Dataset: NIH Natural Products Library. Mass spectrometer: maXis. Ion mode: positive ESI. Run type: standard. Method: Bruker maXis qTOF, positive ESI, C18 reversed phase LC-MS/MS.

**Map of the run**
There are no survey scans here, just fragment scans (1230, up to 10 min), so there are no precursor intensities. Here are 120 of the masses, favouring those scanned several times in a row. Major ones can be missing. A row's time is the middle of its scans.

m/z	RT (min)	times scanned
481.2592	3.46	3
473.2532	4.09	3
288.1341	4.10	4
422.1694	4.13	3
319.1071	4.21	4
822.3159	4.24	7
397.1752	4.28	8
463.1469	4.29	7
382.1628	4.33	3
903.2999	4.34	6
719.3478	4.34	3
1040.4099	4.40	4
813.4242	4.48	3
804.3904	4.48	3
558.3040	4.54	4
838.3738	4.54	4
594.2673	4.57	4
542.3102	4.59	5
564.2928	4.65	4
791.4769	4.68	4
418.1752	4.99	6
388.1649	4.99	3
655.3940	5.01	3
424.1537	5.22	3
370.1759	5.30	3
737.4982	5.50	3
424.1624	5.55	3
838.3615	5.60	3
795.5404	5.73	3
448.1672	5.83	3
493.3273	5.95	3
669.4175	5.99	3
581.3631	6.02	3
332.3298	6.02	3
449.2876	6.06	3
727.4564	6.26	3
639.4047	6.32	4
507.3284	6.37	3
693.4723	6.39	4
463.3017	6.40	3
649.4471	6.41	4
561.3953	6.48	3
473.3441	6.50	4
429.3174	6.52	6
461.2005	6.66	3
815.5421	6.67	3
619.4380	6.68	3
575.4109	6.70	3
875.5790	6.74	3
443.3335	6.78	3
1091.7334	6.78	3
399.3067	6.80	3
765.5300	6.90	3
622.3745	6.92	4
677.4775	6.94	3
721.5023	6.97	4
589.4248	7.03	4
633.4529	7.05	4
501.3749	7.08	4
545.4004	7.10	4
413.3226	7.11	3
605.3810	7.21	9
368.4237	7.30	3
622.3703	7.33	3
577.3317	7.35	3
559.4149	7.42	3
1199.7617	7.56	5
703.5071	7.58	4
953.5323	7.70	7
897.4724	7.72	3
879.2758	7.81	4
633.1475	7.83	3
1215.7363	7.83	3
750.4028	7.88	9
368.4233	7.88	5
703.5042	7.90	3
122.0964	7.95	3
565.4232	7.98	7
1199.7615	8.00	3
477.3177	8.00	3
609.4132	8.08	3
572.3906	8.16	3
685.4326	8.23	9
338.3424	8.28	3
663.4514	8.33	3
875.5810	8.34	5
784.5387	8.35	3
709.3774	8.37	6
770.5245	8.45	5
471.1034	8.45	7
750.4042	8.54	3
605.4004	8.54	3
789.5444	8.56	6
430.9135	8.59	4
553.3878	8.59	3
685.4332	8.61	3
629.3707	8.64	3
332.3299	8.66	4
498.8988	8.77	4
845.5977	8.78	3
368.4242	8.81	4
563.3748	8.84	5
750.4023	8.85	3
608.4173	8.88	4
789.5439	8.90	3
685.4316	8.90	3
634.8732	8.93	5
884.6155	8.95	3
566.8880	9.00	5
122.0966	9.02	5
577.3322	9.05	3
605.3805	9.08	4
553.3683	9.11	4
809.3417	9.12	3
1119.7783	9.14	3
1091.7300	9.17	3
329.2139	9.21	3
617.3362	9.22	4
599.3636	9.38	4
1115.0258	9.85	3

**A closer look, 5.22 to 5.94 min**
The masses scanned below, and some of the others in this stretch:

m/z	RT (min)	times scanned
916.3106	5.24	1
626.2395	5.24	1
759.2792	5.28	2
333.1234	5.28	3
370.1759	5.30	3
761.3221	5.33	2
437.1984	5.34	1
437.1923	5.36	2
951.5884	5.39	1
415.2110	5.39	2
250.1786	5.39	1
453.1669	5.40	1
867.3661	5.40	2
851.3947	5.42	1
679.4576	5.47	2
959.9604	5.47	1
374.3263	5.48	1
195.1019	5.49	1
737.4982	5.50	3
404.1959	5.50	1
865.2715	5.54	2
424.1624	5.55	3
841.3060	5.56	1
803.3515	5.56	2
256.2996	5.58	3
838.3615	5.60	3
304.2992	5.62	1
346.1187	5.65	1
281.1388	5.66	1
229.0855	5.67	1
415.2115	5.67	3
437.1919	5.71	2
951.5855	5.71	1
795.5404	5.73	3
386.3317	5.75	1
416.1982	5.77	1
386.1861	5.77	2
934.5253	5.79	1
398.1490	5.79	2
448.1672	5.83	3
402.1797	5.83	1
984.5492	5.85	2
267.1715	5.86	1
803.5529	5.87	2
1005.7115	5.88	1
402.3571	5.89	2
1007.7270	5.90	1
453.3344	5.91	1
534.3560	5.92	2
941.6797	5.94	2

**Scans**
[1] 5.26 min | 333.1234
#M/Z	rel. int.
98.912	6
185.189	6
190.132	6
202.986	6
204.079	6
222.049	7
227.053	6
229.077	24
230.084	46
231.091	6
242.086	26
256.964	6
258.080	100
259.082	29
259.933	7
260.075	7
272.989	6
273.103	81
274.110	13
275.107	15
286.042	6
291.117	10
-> C20H17N2O3+; most likely C20H16N2O3 as [M+H]+. No structure assigned. Class: Harmala alkaloids.
Peak formulas, by exact mass:
- m/z 229.077 C16H9N2+ loss of C4H8O3
- m/z 230.084 C13H12NO3+ loss of C7H5N
- m/z 231.091 C16H11N2+ loss of C4H6O3
- m/z 273.103 C18H13N2O+ loss of C2H4O2
- m/z 291.117 C18H15N2O2+ loss of C2H2O
Possible structures for C20H16N2O3 [M+H]+ (probability):
- COC(=O)c1cc2c([nH]c3ccccc32)c(-c2ccc(OC)cc2)n1: 12%
- COC(=O)c1cc2c([nH]c3ccccc32)c(-c2ccccc2OC)n1: 6%
- other: 82%

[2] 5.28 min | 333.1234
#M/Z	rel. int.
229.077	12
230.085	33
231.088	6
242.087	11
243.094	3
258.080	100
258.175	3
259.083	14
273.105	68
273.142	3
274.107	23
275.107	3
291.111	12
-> C20H17N2O3+; most likely C20H16N2O3 as [M+H]+. No structure assigned. Class: Harmala alkaloids.
Peak formulas, by exact mass:
- m/z 229.077 C16H9N2+ loss of C4H8O3
- m/z 273.105 C18H13N2O+ loss of C2H4O2
- m/z 291.111 C18H15N2O2+ loss of C2H2O
Possible structures for C20H16N2O3 [M+H]+ (probability):
- COC(=O)c1cc2c([nH]c3ccccc32)c(-c2ccc(OC)cc2)n1: 12%
- COC(=O)c1cc2c([nH]c3ccccc32)c(-c2ccccc2OC)n1: 6%
- other: 82%

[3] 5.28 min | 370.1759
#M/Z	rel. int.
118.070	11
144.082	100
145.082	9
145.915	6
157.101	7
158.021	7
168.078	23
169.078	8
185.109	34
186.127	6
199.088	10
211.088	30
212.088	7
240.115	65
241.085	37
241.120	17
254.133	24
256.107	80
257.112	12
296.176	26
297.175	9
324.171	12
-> [M+H]+ of C20H23N3O4; a weak lead is CC(C)CC(C(=O)O)N1C(=O)N2CCc3c([nH]c4ccccc34)C2(C)C1=O or something close to it.
Peak formulas, by exact mass:
- m/z 144.082 C10H10N+
- m/z 157.101 C12H13+
- m/z 158.021 C4H4N3O4+
- m/z 168.078 C7H10N3O2+
- m/z 169.078 C11H9N2+
- m/z 185.109 C12H13N2+ loss of C8H11NO4
- m/z 186.127 C13H16N+ loss of C7H8N2O4
- m/z 199.088 C12H11N2O+ loss of C8H13NO3
- m/z 211.088 C13H11N2O+ loss of C7H13NO3
- m/z 240.115 C14H14N3O+ loss of C6H10O3
- m/z 241.085 C15H13O3+ loss of C5H11N3O
- m/z 256.107 C14H14N3O2+ loss of C6H10O2
- m/z 296.176 C18H22N3O+ loss of C2H2O3
- m/z 324.171 C19H22N3O2+ loss of CH2O2

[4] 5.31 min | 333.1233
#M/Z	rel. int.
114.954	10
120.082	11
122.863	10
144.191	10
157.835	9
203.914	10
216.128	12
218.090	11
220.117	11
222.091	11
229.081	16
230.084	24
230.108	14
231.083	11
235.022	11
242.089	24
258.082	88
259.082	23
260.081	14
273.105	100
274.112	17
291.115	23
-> Best ion formula, uncertain: C20H17N2O3+.
Peak formulas, by exact mass:
- m/z 120.082 C8H10N+
- m/z 222.091 C15H12NO+ loss of C5H5NO2
- m/z 230.084 C13H12NO3+ loss of C7H5N
- m/z 231.083 C17H11O+ loss of C3H6N2O2
- m/z 273.105 C18H13N2O+ loss of C2H4O2
- m/z 291.115 C18H15N2O2+ loss of C2H2O
Possible structures for C20H16N2O3 [M+H]+ (probability):
- COC(=O)c1cc2c([nH]c3ccccc32)c(-c2ccc(OC)cc2)n1: 14%
- COC(=O)c1cc2c([nH]c3ccccc32)c(-c2cccc(OC)c2)n1: 5%
- COC(=O)c1cc2c([nH]c3ccccc32)c(-c2ccccc2OC)n1: 4%
- other: 77%

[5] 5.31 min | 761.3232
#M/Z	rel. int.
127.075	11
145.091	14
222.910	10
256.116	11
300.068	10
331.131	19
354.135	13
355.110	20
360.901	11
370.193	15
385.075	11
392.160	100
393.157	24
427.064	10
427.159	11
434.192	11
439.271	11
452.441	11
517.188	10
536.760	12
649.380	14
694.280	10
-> Elutes with scan 3, and together they fit one molecule, C20H23N3O4, as [M+H]+ there and [2M+Na]+ here. So this ion is probably C40H46N6NaO8+.

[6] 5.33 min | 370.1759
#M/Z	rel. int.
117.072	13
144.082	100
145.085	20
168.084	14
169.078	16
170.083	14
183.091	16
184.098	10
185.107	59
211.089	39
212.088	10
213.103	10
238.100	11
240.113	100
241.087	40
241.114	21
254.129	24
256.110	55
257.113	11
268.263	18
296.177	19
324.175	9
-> [M+H]+ of C20H23N3O4; a weak lead is CC(C)CC(C(=O)O)N1C(=O)N2CCc3c([nH]c4ccccc34)C2(C)C1=O or something close to it. Class: Carboxylic acids and derivatives.
Peak formulas, by exact mass:
- m/z 144.082 C10H10N+
- m/z 169.078 C11H9N2+
- m/z 170.083 C8H12NO3+
- m/z 183.091 C12H11N2+ loss of C8H13NO4
- m/z 184.098 C9H14NO3+ loss of C11H10N2O
- m/z 185.107 C12H13N2+ loss of C8H11NO4
- m/z 211.089 C13H11N2O+ loss of C7H13NO3
- m/z 213.103 C13H13N2O+ loss of C7H11NO3
- m/z 238.100 C14H12N3O+ loss of C6H12O3
- m/z 240.113 C14H14N3O+ loss of C6H10O3
- m/z 241.087 C15H13O3+ loss of C5H11N3O
- m/z 254.129 C15H16N3O+ loss of C5H8O3
- m/z 256.110 C14H14N3O2+ loss of C6H10O2
- m/z 296.177 C18H22N3O+ loss of C2H2O3
- m/z 324.175 C19H22N3O2+ loss of CH2O2

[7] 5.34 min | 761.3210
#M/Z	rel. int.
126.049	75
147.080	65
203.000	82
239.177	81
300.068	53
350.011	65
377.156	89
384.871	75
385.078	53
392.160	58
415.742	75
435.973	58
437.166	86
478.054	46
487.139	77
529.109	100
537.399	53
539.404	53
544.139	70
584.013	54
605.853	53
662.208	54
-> Elutes with scan 3, and together they fit one molecule, C20H23N3O4, as [M+H]+ there and [2M+Na]+ here. That would make the ion C40H46N6NaO8+.
Peak formulas, by exact mass:
- m/z 544.139 C31H23NNaO7+

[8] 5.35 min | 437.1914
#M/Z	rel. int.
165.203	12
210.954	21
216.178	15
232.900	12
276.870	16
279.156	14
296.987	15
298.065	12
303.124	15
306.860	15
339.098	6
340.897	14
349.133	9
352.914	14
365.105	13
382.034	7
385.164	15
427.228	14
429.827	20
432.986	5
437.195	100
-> Best ion formula, uncertain: C24H30NaO6+. This scan alone may not settle the call. Some main peaks are unassigned, so the spectrum may be mixed.

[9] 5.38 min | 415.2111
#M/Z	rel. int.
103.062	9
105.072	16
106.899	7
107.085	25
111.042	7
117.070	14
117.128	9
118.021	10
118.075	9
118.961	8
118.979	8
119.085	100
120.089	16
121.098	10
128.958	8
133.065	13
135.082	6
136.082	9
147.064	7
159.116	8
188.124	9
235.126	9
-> C24H31O6+; most likely C24H30O6 as [M+H]+. No structure assigned.
Peak formulas, by exact mass:
- m/z 107.085 C8H11+
- m/z 117.070 C9H9+
- m/z 117.128 C7H17O+
- m/z 119.085 C9H11+
- m/z 133.065 C9H9O+
- m/z 135.082 C9H11O+
- m/z 147.064 C6H11O4+
- m/z 159.116 C12H15+

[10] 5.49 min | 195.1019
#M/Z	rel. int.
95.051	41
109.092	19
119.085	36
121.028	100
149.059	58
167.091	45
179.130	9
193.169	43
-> C11H15O3+; most likely C11H14O3 as [M+H]+. No structure assigned.
Peak formulas, by exact mass:
- m/z 95.051 C6H7O+ loss of C5H8O2
- m/z 119.085 C9H11+ loss of C2H4O3
- m/z 121.028 C7H5O2+ loss of C4H10O
- m/z 149.059 C9H9O2+ loss of C2H6O
Possible structures for C11H14O3 [M+H]+ (probability):
- Butyl paraben, CCCCOC(=O)c1ccc(O)cc1: 27%
- Isobutyl salicylate, CC(C)COC(=O)c1ccccc1O: 7%
- Butyl salicylate, CCCCOC(=O)c1ccccc1O: 4%
- other: 62%

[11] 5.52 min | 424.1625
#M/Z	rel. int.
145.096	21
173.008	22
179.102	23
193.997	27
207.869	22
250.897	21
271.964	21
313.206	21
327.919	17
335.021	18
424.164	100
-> Best ion formula, uncertain: C24H23N3NaO3+. This ion alone may not settle the call.

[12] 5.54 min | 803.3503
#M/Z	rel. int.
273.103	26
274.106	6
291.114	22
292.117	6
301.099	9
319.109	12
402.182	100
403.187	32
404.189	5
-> [2M+H]+ of C24H23N3O3; a weak lead is COc1cccc(-c2nc(C(=O)NCC3CCCO3)cc3c2[nH]c2ccccc23)c1 or something close to it. This ion alone may not settle the call.
Peak formulas, by exact mass:
- m/z 273.103 C18H13N2O+

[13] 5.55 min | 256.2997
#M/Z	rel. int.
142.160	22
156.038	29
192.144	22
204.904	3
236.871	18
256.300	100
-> Best ion formula, uncertain: C17H38N+.

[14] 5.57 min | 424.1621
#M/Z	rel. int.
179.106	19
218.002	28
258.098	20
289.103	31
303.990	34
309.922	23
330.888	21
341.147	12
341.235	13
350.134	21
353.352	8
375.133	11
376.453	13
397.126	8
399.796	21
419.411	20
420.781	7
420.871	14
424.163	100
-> Comes out with scan 12, and the two masses fit one molecule, C24H23N3O3, as [2M+H]+ there and [M+Na]+ here. That would make the ion C24H23N3NaO3+.

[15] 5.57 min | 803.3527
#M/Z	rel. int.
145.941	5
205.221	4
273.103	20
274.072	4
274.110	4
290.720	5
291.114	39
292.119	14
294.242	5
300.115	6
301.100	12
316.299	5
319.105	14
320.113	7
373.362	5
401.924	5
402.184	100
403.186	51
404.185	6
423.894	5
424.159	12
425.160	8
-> [2M+H]+ of C24H23N3O3; a weak lead is COc1cccc(-c2nc(C(=O)NCC3CCCO3)cc3c2[nH]c2ccccc23)c1 or something close to it. This ion alone may not settle the call.
Peak formulas, by exact mass:
- m/z 273.103 C18H13N2O+
- m/z 300.115 C19H14N3O+

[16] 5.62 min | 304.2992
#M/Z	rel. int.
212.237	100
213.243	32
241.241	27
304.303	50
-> Composition C21H38N+; not identified further. Class: Benzene and substituted derivatives.
Peak formulas, by exact mass:
- m/z 212.237 C14H30N+ loss of C7H8
- m/z 304.303 precursor

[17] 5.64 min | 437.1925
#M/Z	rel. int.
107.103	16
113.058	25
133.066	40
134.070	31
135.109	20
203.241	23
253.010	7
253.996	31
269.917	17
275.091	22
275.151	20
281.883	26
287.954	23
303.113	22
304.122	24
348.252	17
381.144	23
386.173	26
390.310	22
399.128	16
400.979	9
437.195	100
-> Best ion formula, uncertain: C24H30NaO6+. This ion alone may not settle the call.

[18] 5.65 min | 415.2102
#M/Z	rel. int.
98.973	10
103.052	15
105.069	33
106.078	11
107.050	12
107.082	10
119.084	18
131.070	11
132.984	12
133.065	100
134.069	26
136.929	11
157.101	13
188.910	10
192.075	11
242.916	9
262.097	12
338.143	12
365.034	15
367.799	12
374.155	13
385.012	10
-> Best ion formula, uncertain: C24H31O6+.
Peak formulas, by exact mass:
- m/z 105.069 C8H9+
- m/z 107.050 C7H7O+
- m/z 119.084 C9H11+
- m/z 131.070 C6H11O3+
- m/z 133.065 C9H9O+
- m/z 157.101 C12H13+

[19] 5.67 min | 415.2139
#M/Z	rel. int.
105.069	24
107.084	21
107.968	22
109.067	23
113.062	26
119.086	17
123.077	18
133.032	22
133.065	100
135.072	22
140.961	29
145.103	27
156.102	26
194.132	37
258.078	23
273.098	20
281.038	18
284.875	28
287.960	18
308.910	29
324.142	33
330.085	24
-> Best ion formula, uncertain: C24H31O6+. This scan alone may not settle the call. Some main peaks are unassigned, so the spectrum may be mixed.

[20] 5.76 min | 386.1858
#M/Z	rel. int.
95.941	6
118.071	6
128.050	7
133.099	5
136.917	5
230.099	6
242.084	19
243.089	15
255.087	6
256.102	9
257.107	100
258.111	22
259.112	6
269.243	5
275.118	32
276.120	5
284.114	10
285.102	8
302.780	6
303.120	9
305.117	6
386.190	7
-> C24H24N3O2+; most likely C24H23N3O2 as [M+H]+. No structure assigned. Class: Harmala alkaloids.
Peak formulas, by exact mass:
- m/z 128.050 C9H6N+
- m/z 133.099 C5H13N2O2+
- m/z 230.099 C17H12N+ loss of C7H12N2O2
- m/z 257.107 C18H13N2+ loss of C6H11NO2
- m/z 275.118 C18H15N2O+ loss of C6H9NO
- m/z 285.102 C19H13N2O+ loss of C5H11NO
- m/z 386.190 precursor
Possible structures for C24H23N3O2 [M+H]+ (probability):
- Cc1ccccc1-c1[nH]c(C(=O)NCC2CCCO2)cc2c3ccccc3nc1-2: 18%
- Cc1ccc(-c2[nH]c(C(=O)NCC3CCCO3)cc3c4ccccc4nc2-3)cc1: 18%
- Cc1ccccc1-c1nc(C(=O)NCC2CCCO2)cc2c1[nH]c1ccccc12: 6%
- Cc1ccc(-c2nc(C(=O)NCC3CCCO3)cc3c2[nH]c2ccccc23)cc1: 6%
- other: 52%

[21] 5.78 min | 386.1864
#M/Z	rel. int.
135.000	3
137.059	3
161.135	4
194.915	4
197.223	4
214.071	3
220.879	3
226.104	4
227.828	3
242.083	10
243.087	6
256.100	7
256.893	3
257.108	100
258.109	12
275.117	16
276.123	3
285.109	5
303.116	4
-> C24H24N3O2+; most likely C24H23N3O2 as [M+H]+. No structure assigned. Class: Harmala alkaloids.
Peak formulas, by exact mass:
- m/z 257.108 C18H13N2+ loss of C6H11NO2
- m/z 275.117 C18H15N2O+ loss of C6H9NO
Possible structures for C24H23N3O2 [M+H]+ (probability):
- Cc1ccc(-c2[nH]c(C(=O)NCC3CCCO3)cc3c4ccccc4nc2-3)cc1: 29%
- Cc1ccc(-c2nc(C(=O)NCC3CCCO3)cc3c2[nH]c2ccccc23)cc1: 22%
- Cc1ccccc1-c1[nH]c(C(=O)NCC2CCCO2)cc2c3ccccc3nc1-2: 12%
- Cc1ccccc1-c1nc(C(=O)NCC2CCCO2)cc2c1[nH]c1ccccc12: 10%
- other: 27%

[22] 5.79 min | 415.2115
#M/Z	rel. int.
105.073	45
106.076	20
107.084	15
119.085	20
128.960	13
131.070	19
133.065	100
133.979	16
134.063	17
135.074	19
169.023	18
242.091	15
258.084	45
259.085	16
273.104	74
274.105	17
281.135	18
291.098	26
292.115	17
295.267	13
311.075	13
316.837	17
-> Best ion formula, uncertain: C24H31O6+. This scan alone may not settle the call. Some main peaks are unassigned, so the spectrum may be mixed.

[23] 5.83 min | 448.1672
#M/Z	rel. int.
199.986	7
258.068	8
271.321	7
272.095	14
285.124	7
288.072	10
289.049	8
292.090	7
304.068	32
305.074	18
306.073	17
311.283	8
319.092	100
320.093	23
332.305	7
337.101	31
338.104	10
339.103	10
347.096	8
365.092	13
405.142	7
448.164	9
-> Ranked ion formulas (unconfirmed): C25H26N3O3S+, score 0.08. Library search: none.

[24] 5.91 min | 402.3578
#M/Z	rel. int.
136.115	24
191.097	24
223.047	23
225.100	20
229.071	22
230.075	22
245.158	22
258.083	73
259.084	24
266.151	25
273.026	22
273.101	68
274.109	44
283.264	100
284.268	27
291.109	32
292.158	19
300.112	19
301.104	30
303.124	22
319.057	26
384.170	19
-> Best ion formula, uncertain: C23H48NO4+. This scan alone may not settle the call. Some main peaks are unassigned, so the spectrum may be mixed.

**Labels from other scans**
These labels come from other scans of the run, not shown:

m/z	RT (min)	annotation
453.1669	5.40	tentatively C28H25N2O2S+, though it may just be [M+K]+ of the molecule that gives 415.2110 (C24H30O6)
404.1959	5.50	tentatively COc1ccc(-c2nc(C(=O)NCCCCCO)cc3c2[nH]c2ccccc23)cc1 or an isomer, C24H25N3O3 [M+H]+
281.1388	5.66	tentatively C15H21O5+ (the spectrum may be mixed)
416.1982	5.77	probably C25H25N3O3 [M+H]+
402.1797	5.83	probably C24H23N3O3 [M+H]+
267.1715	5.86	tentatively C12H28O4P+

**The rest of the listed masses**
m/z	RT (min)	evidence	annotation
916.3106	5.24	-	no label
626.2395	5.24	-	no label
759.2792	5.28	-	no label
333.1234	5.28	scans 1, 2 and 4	probably C20H16N2O3 [M+H]+
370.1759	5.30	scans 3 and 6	tentatively CC(C)CC(C(=O)O)N1C(=O)N2CCc3c([nH]c4ccccc34)C2(C)C1=O or an isomer, C20H23N3O4 [M+H]+
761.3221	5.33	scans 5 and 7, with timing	probably [2M+Na]+ of the molecule that gives 370.1759 (C20H23N3O4)
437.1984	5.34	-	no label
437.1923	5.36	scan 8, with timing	probably [M+Na]+ of the molecule that gives 415.2110 (C24H30O6)
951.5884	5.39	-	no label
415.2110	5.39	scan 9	probably C24H30O6 [M+H]+
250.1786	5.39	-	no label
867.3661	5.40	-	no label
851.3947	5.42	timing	probably [2M+Na]+ of the molecule that gives 415.2110 (C24H30O6)
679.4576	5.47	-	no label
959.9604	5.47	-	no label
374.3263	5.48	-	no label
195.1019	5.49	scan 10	probably C11H14O3 [M+H]+
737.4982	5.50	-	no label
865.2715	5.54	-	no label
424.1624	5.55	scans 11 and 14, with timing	probably [M+Na]+ of the molecule that gives 803.3515 (C24H23N3O3)
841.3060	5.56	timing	probably [2M+K]+ of the molecule that gives 803.3515 (C24H23N3O3)
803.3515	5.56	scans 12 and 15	tentatively COc1cccc(-c2nc(C(=O)NCC3CCCO3)cc3c2[nH]c2ccccc23)c1 or an isomer, C24H23N3O3 [2M+H]+
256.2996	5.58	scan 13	tentatively C17H38N+
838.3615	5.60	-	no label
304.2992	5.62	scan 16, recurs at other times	C21H38N+ (perhaps background, or a peak's tail)
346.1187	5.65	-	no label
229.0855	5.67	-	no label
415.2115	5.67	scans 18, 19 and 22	tentatively C24H31O6+
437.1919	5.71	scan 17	tentatively C24H30NaO6+
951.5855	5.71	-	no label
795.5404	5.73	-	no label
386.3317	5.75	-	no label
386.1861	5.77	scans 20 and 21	probably C24H23N3O2 [M+H]+
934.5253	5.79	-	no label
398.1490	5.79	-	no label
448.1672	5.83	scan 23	no label
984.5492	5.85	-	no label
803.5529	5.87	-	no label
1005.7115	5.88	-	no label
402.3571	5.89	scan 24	tentatively C23H48NO4+ (the spectrum may be mixed)
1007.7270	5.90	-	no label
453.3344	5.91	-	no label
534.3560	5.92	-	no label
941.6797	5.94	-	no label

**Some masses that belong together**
- At 5.30 min, 2 masses probably come from one molecule, tentatively CC(C)CC(C(=O)O)N1C(=O)N2CCc3c([nH]c4ccccc34)C2(C)C1=O or an isomer (C20H23N3O4): 370.1759 [M+H]+ and 761.3221 [2M+Na]+.
- At 5.39 min, 3 masses probably come from one molecule, C24H30O6: 415.2110 [M+H]+, 437.1923 [M+Na]+ and 851.3947 [2M+Na]+.
- At 5.56 min, 3 masses probably come from one molecule, tentatively COc1cccc(-c2nc(C(=O)NCC3CCCO3)cc3c2[nH]c2ccccc23)c1 or an isomer (C24H23N3O3): 803.3515 [2M+H]+, 424.1624 [M+Na]+ and 841.3060 [2M+K]+.